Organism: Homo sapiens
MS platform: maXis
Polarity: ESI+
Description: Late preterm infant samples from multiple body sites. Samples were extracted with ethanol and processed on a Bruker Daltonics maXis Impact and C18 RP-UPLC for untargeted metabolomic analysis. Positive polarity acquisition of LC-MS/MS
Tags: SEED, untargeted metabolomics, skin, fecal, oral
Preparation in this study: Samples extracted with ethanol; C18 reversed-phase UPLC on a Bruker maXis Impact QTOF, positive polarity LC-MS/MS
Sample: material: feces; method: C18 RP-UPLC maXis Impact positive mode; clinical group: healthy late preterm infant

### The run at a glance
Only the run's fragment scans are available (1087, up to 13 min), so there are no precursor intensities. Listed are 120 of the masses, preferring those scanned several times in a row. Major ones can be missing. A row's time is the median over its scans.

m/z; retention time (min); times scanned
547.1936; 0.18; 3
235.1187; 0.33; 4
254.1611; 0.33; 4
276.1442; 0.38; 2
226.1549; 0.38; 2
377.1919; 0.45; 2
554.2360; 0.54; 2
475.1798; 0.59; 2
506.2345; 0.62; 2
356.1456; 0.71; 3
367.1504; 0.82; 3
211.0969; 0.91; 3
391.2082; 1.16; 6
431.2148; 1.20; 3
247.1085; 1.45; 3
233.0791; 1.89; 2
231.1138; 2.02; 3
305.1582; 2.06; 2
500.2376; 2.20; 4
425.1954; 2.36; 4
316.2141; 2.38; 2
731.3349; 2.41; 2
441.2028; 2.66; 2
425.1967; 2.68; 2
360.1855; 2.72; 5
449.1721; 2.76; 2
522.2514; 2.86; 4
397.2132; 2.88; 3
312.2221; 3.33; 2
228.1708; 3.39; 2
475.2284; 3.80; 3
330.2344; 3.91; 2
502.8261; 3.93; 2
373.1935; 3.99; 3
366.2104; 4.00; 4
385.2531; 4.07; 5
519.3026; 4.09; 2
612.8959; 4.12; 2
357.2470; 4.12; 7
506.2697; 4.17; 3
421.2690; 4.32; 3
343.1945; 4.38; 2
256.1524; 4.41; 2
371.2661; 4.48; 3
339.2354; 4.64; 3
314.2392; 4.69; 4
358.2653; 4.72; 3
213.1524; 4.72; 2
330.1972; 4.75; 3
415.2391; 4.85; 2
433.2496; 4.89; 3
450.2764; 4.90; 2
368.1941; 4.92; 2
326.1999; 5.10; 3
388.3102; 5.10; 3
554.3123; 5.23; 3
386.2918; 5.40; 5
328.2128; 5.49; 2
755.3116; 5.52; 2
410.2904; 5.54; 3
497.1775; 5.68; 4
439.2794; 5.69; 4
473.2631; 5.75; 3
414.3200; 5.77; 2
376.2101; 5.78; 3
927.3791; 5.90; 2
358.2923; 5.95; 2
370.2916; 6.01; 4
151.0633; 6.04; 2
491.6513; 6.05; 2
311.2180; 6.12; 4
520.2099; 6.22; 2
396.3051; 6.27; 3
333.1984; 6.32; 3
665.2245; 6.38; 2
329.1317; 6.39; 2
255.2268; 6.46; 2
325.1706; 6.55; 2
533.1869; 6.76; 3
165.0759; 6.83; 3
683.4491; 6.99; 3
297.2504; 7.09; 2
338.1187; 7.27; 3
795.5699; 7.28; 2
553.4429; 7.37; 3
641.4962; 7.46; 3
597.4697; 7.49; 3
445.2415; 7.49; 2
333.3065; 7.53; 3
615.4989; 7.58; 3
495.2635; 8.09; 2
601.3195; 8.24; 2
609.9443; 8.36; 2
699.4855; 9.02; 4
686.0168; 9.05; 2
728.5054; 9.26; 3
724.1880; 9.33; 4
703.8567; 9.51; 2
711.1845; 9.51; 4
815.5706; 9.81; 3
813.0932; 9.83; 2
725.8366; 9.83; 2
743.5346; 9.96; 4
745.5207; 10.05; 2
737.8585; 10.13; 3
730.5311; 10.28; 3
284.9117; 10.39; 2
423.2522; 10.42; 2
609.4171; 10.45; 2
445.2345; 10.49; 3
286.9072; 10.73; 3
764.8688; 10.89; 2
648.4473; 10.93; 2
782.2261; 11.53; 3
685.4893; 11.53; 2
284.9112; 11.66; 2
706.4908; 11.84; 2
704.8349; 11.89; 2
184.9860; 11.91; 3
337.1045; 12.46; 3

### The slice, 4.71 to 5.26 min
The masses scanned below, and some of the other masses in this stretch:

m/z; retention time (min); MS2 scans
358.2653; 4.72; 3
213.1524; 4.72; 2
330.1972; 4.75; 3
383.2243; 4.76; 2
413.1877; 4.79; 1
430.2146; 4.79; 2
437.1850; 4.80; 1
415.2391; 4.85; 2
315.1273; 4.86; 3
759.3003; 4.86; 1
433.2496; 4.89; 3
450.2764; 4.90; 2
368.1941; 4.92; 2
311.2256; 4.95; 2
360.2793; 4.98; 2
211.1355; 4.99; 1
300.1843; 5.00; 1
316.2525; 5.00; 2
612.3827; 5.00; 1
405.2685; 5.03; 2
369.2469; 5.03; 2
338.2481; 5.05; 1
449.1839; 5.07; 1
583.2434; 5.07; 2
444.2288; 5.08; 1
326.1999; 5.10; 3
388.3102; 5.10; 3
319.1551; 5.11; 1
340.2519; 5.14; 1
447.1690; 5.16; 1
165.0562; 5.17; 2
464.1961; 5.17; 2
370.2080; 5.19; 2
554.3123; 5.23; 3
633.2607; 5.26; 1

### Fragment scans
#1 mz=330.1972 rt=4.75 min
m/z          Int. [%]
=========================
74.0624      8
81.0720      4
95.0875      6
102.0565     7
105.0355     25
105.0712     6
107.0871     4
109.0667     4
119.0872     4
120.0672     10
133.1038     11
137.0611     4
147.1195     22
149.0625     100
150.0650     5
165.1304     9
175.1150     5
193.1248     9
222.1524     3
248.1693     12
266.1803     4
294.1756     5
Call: Fragments with one fitting formula: 102.0565 C4H8NO2+, 95.0875 C7H11+. No formula scored well. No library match.

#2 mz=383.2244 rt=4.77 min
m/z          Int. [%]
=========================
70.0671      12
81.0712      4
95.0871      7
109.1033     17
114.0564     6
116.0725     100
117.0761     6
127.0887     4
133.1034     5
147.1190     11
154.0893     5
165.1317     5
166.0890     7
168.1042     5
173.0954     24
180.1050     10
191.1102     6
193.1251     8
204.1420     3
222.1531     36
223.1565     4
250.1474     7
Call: Fragments with one fitting formula: 116.0725 C5H10NO2+, 114.0564 C5H8NO2+, 95.0871 C7H11+, 70.0671 C4H8N+. No formula scored well. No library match.

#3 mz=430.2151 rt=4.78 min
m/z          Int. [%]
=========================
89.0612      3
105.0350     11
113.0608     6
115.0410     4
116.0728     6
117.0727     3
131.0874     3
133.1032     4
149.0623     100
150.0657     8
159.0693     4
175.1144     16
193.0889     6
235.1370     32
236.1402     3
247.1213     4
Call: Ranked ion formulas (unconfirmed): C23H32N3O3S+ 0.18. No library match.

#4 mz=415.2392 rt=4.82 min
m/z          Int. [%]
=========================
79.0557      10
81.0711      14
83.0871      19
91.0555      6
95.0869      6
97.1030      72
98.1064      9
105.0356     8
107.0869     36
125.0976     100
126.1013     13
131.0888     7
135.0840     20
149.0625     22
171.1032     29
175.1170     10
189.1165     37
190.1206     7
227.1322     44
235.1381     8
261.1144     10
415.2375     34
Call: Tentative composition C21H35O8+. (p = 0.67).
Peak formulas, by exact mass:
  415.2375 = C21H35O8+ precursor
  171.1032 = C9H15O3+
  125.0976 = C8H13O+
  107.0869 = C8H11+
  97.1030 = C7H13+
  95.0869 = C7H11+
  91.0555 = C7H7+
  83.0871 = C6H11+
  81.0711 = C6H9+
  79.0557 = C6H7+

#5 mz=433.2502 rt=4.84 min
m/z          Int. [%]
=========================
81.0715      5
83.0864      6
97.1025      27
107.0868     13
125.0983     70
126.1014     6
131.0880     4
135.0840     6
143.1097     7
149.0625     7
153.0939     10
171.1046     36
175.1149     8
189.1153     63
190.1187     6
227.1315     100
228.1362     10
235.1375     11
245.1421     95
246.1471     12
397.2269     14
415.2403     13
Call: Neutral losses: H2O to 415.2403, 2 H2O to 397.2269. Fragments with one fitting formula: 107.0868 C8H11+, 97.1025 C7H13+, 83.0864 C6H11+. No formula scored well. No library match.

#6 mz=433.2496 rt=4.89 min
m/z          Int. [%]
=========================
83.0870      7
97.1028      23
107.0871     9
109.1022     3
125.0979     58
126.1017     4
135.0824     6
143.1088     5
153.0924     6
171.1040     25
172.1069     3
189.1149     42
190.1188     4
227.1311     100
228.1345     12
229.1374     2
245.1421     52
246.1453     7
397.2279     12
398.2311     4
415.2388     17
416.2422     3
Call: Neutral losses: H2O to 415.2388, 2 H2O to 397.2279. Fragments with one fitting formula: 125.0979 C8H13O+, 107.0871 C8H11+, 97.1028 C7H13+, 83.0870 C6H11+. No formula scored well. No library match.

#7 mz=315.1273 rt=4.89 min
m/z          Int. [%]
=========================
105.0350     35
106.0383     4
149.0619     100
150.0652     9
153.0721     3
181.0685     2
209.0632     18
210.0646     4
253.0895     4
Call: Ranked ion formulas (unconfirmed): C16H19N4OS+ 0.52. If right, neutral C16H18N4OS, [M+H]+. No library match.

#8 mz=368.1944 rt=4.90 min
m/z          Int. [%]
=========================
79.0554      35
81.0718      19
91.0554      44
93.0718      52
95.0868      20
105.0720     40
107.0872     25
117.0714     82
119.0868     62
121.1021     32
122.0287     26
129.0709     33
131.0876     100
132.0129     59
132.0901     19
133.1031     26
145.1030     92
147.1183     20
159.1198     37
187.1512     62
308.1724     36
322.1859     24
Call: Neutral losses: CH2O2 to 322.1859, C2H4O2 to 308.1724. Fragments with one fitting formula: 121.1021 C9H13+, 107.0872 C8H11+, 95.0868 C7H11+, 93.0718 C7H9+, 81.0718 C6H9+, 79.0554 C6H7+. No formula scored well. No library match.

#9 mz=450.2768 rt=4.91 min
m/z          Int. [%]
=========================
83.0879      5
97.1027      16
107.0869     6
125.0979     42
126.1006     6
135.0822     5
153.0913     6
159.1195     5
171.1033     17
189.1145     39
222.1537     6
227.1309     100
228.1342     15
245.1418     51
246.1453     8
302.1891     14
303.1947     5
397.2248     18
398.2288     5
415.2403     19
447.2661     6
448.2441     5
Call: Neutral losses: H2O + NH3 to 415.2403. Fragments with one fitting formula: 125.0979 C8H13O+, 107.0869 C8H11+, 97.1027 C7H13+. No formula scored well. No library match.

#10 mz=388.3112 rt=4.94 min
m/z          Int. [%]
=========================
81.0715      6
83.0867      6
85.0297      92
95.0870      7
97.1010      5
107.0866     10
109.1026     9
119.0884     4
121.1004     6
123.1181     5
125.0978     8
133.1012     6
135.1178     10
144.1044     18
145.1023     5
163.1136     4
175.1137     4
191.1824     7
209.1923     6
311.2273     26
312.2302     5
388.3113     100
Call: Fragments with one fitting formula: 135.1178 C10H15+, 125.0978 C8H13O+, 123.1181 C9H15+, 109.1026 C8H13+, 107.0866 C8H11+, 97.1010 C7H13+, 95.0870 C7H11+, 85.0297 C4H5O2+, 83.0867 C6H11+, 81.0715 C6H9+. No formula scored well. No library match.

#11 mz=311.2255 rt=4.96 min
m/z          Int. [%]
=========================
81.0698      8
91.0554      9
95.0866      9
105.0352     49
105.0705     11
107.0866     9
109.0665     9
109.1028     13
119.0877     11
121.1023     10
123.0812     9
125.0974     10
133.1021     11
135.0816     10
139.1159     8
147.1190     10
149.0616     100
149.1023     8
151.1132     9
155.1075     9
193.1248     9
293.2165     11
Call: Ion formula C18H31O4+; adduct and structure open. This scan alone may not settle the call. (p = 0.93).
Peak formulas, by exact mass:
  155.1075 = C9H15O2+
  151.1132 = C10H15O+
  149.0616 = C9H9O2+
  135.0816 = C9H11O+
  133.1021 = C10H13+
  125.0974 = C8H13O+
  123.0812 = C8H11O+
  121.1023 = C9H13+
  109.1028 = C8H13+
  109.0665 = C7H9O+
  107.0866 = C8H11+
  105.0705 = C8H9+
  105.0352 = C7H5O+
  95.0866 = C7H11+
  91.0554 = C7H7+
  81.0698 = C6H9+

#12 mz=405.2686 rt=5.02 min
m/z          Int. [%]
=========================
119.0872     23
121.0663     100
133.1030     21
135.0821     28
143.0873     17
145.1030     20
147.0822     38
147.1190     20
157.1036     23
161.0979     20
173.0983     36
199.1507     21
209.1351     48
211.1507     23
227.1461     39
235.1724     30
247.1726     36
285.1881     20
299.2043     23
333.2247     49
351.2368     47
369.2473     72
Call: C24H37O5+; most likely C24H36O5 as [M+H]+. No structure assigned. This scan alone may not settle the call. (p = 0.89).
Peak formulas, by exact mass:
  333.2247 = C24H29O+
  299.2043 = C20H27O2+
  285.1881 = C19H25O2+
  211.1507 = C16H19+
  209.1351 = C16H17+
  199.1507 = C15H19+
  161.0979 = C11H13O+
  147.0822 = C10H11O+
  145.1030 = C11H13+
  143.0873 = C11H11+
  135.0821 = C9H11O+
  133.1030 = C10H13+
  121.0663 = C8H9O+
  119.0872 = C9H11+

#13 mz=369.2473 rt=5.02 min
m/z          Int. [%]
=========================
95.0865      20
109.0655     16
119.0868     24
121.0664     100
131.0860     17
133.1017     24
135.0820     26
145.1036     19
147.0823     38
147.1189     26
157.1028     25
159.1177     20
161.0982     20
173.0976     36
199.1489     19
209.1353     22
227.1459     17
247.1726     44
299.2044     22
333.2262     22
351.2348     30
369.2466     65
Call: Comes out with scan 12, and together they fit one molecule, C24H36O5, as [M+H]+ there and [M+H-2H2O]+ here. That would make the ion C24H33O3+.
Peak formulas, by exact mass:
  369.2466 = C24H33O3+ precursor
  351.2348 = C24H31O2+ (loss of H2O)
  299.2044 = C20H27O2+ (loss of C4H6O)
  227.1459 = C16H19O+
  199.1489 = C15H19+
  173.0976 = C12H13O+
  161.0982 = C11H13O+
  159.1177 = C12H15+
  157.1028 = C12H13+
  147.0823 = C10H11O+
  135.0820 = C9H11O+
  133.1017 = C10H13+
  131.0860 = C10H11+
  121.0664 = C8H9O+
  119.0868 = C9H11+
  109.0655 = C7H9O+
  95.0865 = C7H11+

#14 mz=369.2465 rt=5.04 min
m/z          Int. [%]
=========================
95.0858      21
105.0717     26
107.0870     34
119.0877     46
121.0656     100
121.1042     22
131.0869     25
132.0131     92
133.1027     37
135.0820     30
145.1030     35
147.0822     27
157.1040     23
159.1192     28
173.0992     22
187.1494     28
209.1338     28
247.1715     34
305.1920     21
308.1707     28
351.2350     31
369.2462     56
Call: Comes out with scan 12, and together they fit one molecule, C24H36O5, as [M+H]+ there and [M+H-2H2O]+ here. From this scan alone: Neutral losses: H2O to 351.2350. Fragments with one fitting formula: 107.0870 C8H11+. No formula scored well. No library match.

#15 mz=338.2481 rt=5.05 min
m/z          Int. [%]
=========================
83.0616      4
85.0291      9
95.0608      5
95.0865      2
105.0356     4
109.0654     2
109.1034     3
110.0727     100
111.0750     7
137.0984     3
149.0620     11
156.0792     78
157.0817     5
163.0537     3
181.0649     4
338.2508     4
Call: [M+H]+ of C18H31N3O3; a weak lead is 2-(dodecanoylamino)-3-(1H-imidazol-5-yl)propanoic acid, CCCCCCCCCCCC(=O)NC(Cc1cnc[nH]1)C(=O)O or something close to it. (p = 0.58).
Peak formulas, by exact mass:
  156.0792 = C11H10N+
  95.0608 = C5H7N2+
  85.0291 = C4H5O2+
  83.0616 = C4H7N2+

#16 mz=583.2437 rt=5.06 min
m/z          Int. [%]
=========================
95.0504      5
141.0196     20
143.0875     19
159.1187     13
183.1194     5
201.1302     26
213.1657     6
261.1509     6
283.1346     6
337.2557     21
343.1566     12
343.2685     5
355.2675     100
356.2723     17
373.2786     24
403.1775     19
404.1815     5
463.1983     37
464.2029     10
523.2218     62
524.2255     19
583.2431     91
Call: Tentative composition C26H40NaO13+. This scan alone may not settle the call. (p = 0.69).
Peak formulas, by exact mass:
  583.2431 = C26H40NaO13+ precursor
  523.2218 = C26H35O11+
  343.1566 = C13H27O10+
  283.1346 = C18H19O3+
  261.1509 = C16H21O3+
  213.1657 = C16H21+
  159.1187 = C12H15+
  143.0875 = C11H11+
  141.0196 = C6H5O4+
  95.0504 = C6H7O+

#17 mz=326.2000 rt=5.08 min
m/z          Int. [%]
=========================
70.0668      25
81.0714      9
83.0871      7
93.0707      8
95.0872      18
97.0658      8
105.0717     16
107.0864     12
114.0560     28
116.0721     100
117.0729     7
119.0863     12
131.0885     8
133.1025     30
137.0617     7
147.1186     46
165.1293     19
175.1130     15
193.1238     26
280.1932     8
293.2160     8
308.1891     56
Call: C17H28NO5+; most likely C17H27NO5 as [M+H]+. No structure assigned. This scan alone may not settle the call. (p = 0.87).
Peak formulas, by exact mass:
  308.1891 = C17H26NO4+ (loss of H2O)
  280.1932 = C16H26NO3+ (loss of CH2O2)
  193.1238 = C12H17O2+
  175.1130 = C12H15O+
  165.1293 = C11H17O+
  147.1186 = C11H15+
  137.0617 = C8H9O2+
  133.1025 = C10H13+
  119.0863 = C9H11+
  116.0721 = C5H10NO2+
  114.0560 = C5H8NO2+
  107.0864 = C8H11+
  105.0717 = C8H9+
  97.0658 = C6H9O+
  95.0872 = C7H11+
  93.0707 = C7H9+
  83.0871 = C6H11+
  81.0714 = C6H9+
  70.0668 = C4H8N+

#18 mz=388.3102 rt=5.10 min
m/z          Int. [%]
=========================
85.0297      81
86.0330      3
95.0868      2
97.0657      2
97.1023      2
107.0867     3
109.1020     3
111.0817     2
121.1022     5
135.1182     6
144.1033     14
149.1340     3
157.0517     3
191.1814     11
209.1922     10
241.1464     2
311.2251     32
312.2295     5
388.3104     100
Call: A weak lead: CAR 14:0;O, C21H41NO5, [M+H]+. (p = 0.82).
Peak formulas, by exact mass:
  388.3104 = C21H42NO5+ precursor
  311.2251 = C18H31O4+
  209.1922 = C14H25O+
  191.1814 = C14H23+
  144.1033 = C7H14NO2+
  135.1182 = C10H15+
  121.1022 = C9H13+
  85.0297 = C4H5O2+

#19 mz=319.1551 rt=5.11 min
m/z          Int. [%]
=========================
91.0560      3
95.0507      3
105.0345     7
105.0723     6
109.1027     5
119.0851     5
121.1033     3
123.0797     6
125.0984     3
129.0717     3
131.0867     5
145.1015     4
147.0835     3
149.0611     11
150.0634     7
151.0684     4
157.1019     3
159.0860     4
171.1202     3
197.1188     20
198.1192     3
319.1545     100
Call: Tentative composition C18H23O5+. (p = 0.57).
Peak formulas, by exact mass:
  319.1545 = C18H23O5+ precursor
  197.1188 = C11H17O3+
  157.1019 = C12H13+
  149.0611 = C9H9O2+
  145.1015 = C11H13+
  131.0867 = C10H11+
  129.0717 = C10H9+
  123.0797 = C8H11O+
  119.0851 = C9H11+
  109.1027 = C8H13+
  105.0345 = C7H5O+
  95.0507 = C6H7O+
  91.0560 = C7H7+
Ranked candidates for C18H22O5 [M+H]+:
  CC1(C(=O)OCCOC(=O)c2ccccc2)CCC2(C)OC2C1, p=0.21
  COCCCC1OC(=O)C2CC(OC(=O)c3ccccc3)CC12, p=0.07
  something else, p=0.72

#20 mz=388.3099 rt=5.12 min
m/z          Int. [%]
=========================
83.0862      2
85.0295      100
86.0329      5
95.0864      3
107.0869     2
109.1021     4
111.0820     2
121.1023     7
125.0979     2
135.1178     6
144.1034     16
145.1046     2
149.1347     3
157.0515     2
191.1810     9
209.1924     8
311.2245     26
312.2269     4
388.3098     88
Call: A weak lead: CAR 14:0;O, C21H41NO5, [M+H]+. (p = 0.82).
Peak formulas, by exact mass:
  388.3098 = C21H42NO5+ precursor
  311.2245 = C18H31O4+
  209.1924 = C14H25O+
  191.1810 = C14H23+
  144.1034 = C7H14NO2+
  135.1178 = C10H15+
  121.1023 = C9H13+
  109.1021 = C8H13+
  85.0295 = C4H5O2+

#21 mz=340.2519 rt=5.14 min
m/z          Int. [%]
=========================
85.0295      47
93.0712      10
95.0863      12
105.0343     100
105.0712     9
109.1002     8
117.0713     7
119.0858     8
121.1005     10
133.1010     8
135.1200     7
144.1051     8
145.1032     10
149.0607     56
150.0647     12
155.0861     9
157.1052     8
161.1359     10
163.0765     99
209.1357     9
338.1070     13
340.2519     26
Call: Ion formula C19H34NO4+; adduct and structure open. This scan alone may not settle the call. (p = 0.91).
Peak formulas, by exact mass:
  340.2519 = C19H34NO4+ precursor
  163.0765 = C10H11O2+
  155.0861 = C12H11+
  149.0607 = C9H9O2+
  145.1032 = C11H13+
  133.1010 = C10H13+
  121.1005 = C9H13+
  119.0858 = C9H11+
  117.0713 = C9H9+
  109.1002 = C8H13+
  105.0712 = C8H9+
  105.0343 = C7H5O+
  95.0863 = C7H11+
  93.0712 = C7H9+
  85.0295 = C4H5O2+

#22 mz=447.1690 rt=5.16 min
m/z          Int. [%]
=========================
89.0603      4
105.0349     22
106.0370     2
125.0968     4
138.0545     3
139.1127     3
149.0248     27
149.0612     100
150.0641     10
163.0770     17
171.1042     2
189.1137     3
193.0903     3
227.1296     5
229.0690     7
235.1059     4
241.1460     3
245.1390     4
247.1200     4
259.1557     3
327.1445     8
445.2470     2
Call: C23H27O9+; most likely C23H26O9 as [M+H]+. No structure assigned. (p = 0.80).
Peak formulas, by exact mass:
  327.1445 = C16H23O7+
  247.1200 = C11H19O6+
  229.0690 = C10H13O6+
  227.1296 = C12H19O4+
  163.0770 = C10H11O2+
  149.0612 = C9H9O2+
  149.0248 = C8H5O3+
  105.0349 = C7H5O+
  89.0603 = C4H9O2+
Ranked candidates for C23H26O9 [M+H]+:
  O=C(OCCOCCOCCOCCOC(=O)c1ccccc1C(=O)O)c1ccccc1 (in silico), p=0.07
  O=C(OCCOCCOC(=O)c1ccccc1C(=O)OCCOCCO)c1ccccc1 (in silico), p=0.04
  something else, p=0.89

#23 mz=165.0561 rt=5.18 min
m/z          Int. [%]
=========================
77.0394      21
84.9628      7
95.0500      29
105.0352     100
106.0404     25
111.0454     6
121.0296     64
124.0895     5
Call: Ion formula C9H9O3+; adduct and structure open. This scan alone may not settle the call. (p = 0.94).
Peak formulas, by exact mass:
  121.0296 = C7H5O2+ (loss of C2H4O)
  111.0454 = C6H7O2+ (loss of C3H2O)
  105.0352 = C7H5O+ (loss of C2H4O2)
  95.0500 = C6H7O+ (loss of C3H2O2)
  77.0394 = C6H5+ (loss of C3H4O3)

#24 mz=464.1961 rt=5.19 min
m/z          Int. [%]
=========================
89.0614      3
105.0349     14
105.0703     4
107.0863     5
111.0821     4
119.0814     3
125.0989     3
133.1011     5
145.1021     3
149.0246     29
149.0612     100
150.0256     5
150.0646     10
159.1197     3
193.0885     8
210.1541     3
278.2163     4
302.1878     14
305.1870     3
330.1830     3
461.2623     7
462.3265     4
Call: Appears at about the same time as scan 22, and the two masses fit one molecule, C23H26O9, as [M+H]+ there and [M+NH4]+ here. So this ion is probably C23H30NO9+.
Peak formulas, by exact mass:
  149.0612 = C9H9O2+
  149.0246 = C8H5O3+
  133.1011 = C10H13+
  107.0863 = C8H11+
  105.0703 = C8H9+
  105.0349 = C7H5O+
Ranked candidates for C23H26O9 [M+NH4]+:
  O=C(OCCOCCOC(=O)c1ccccc1C(=O)OCCOCCO)c1ccccc1 (in silico), p=0.07
  O=C(OCCOCCOCCOCCOC(=O)c1ccccc1C(=O)O)c1ccccc1 (in silico), p=0.06
  something else, p=0.87

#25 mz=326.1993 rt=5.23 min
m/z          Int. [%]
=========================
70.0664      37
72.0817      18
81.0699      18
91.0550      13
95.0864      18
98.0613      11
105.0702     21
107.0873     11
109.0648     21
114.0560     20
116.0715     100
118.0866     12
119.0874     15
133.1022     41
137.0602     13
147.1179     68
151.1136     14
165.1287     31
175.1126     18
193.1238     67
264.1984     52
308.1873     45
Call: C17H28NO5+; most likely C17H27NO5 as [M+H]+. No structure assigned. (p = 0.86). Likely class: Carboxylic acids and derivatives. This scan alone may not settle the call.
Peak formulas, by exact mass:
  308.1873 = C17H26NO4+ (loss of H2O)
  264.1984 = C16H26NO2+ (loss of CH2O3)
  193.1238 = C12H17O2+
  175.1126 = C12H15O+
  165.1287 = C11H17O+
  151.1136 = C10H15O+
  147.1179 = C11H15+
  137.0602 = C8H9O2+
  133.1022 = C10H13+
  119.0874 = C9H11+
  118.0866 = C5H12NO2+
  116.0715 = C5H10NO2+
  114.0560 = C5H8NO2+
  109.0648 = C7H9O+
  107.0873 = C8H11+
  105.0702 = C8H9+
  98.0613 = C5H8NO+
  95.0864 = C7H11+
  91.0550 = C7H7+
  81.0699 = C6H9+
  72.0817 = C4H10N+
  70.0664 = C4H8N+

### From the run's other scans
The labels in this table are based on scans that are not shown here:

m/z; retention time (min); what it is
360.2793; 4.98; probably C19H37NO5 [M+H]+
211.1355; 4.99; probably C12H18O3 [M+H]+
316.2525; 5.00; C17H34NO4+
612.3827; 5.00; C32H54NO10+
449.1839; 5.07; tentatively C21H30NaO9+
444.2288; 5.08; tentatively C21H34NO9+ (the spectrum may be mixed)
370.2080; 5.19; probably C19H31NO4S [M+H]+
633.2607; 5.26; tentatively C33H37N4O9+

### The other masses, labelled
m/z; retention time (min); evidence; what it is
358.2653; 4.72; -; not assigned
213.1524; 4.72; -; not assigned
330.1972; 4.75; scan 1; not assigned
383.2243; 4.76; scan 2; not assigned
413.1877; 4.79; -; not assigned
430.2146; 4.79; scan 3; not assigned
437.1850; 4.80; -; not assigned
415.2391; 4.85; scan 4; tentatively C21H35O8+
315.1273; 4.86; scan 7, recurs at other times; not assigned (perhaps background, or a peak's tail)
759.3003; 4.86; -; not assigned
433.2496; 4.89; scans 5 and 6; not assigned
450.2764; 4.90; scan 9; not assigned
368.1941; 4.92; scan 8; not assigned
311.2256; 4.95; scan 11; probably C18H31O4+
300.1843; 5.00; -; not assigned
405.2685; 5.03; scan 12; probably C24H36O5 [M+H]+
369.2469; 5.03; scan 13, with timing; probably [M+H-2H2O]+ of the molecule that gives 405.2685 (C24H36O5)
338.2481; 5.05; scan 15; tentatively 2-(dodecanoylamino)-3-(1H-imidazol-5-yl)propanoic acid or an isomer, C18H31N3O3 [M+H]+
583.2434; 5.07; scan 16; tentatively C26H40NaO13+
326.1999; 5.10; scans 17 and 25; probably C17H27NO5 [M+H]+
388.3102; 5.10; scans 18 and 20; tentatively CAR 14:0;O, C21H41NO5 [M+H]+
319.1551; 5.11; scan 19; tentatively C18H23O5+
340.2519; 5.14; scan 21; probably C19H34NO4+
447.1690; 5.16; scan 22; probably C23H26O9 [M+H]+
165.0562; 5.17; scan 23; probably C9H9O3+
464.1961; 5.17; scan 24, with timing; probably [M+NH4]+ of the molecule that gives 447.1690 (C23H26O9)
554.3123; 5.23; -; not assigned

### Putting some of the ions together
- At 5.03 min, 2 masses probably come from one molecule, C24H36O5: 405.2685 [M+H]+ and 369.2469 [M+H-2H2O]+.
- At 5.16 min, 2 masses probably come from one molecule, C23H26O9: 447.1690 [M+H]+ and 464.1961 [M+NH4]+.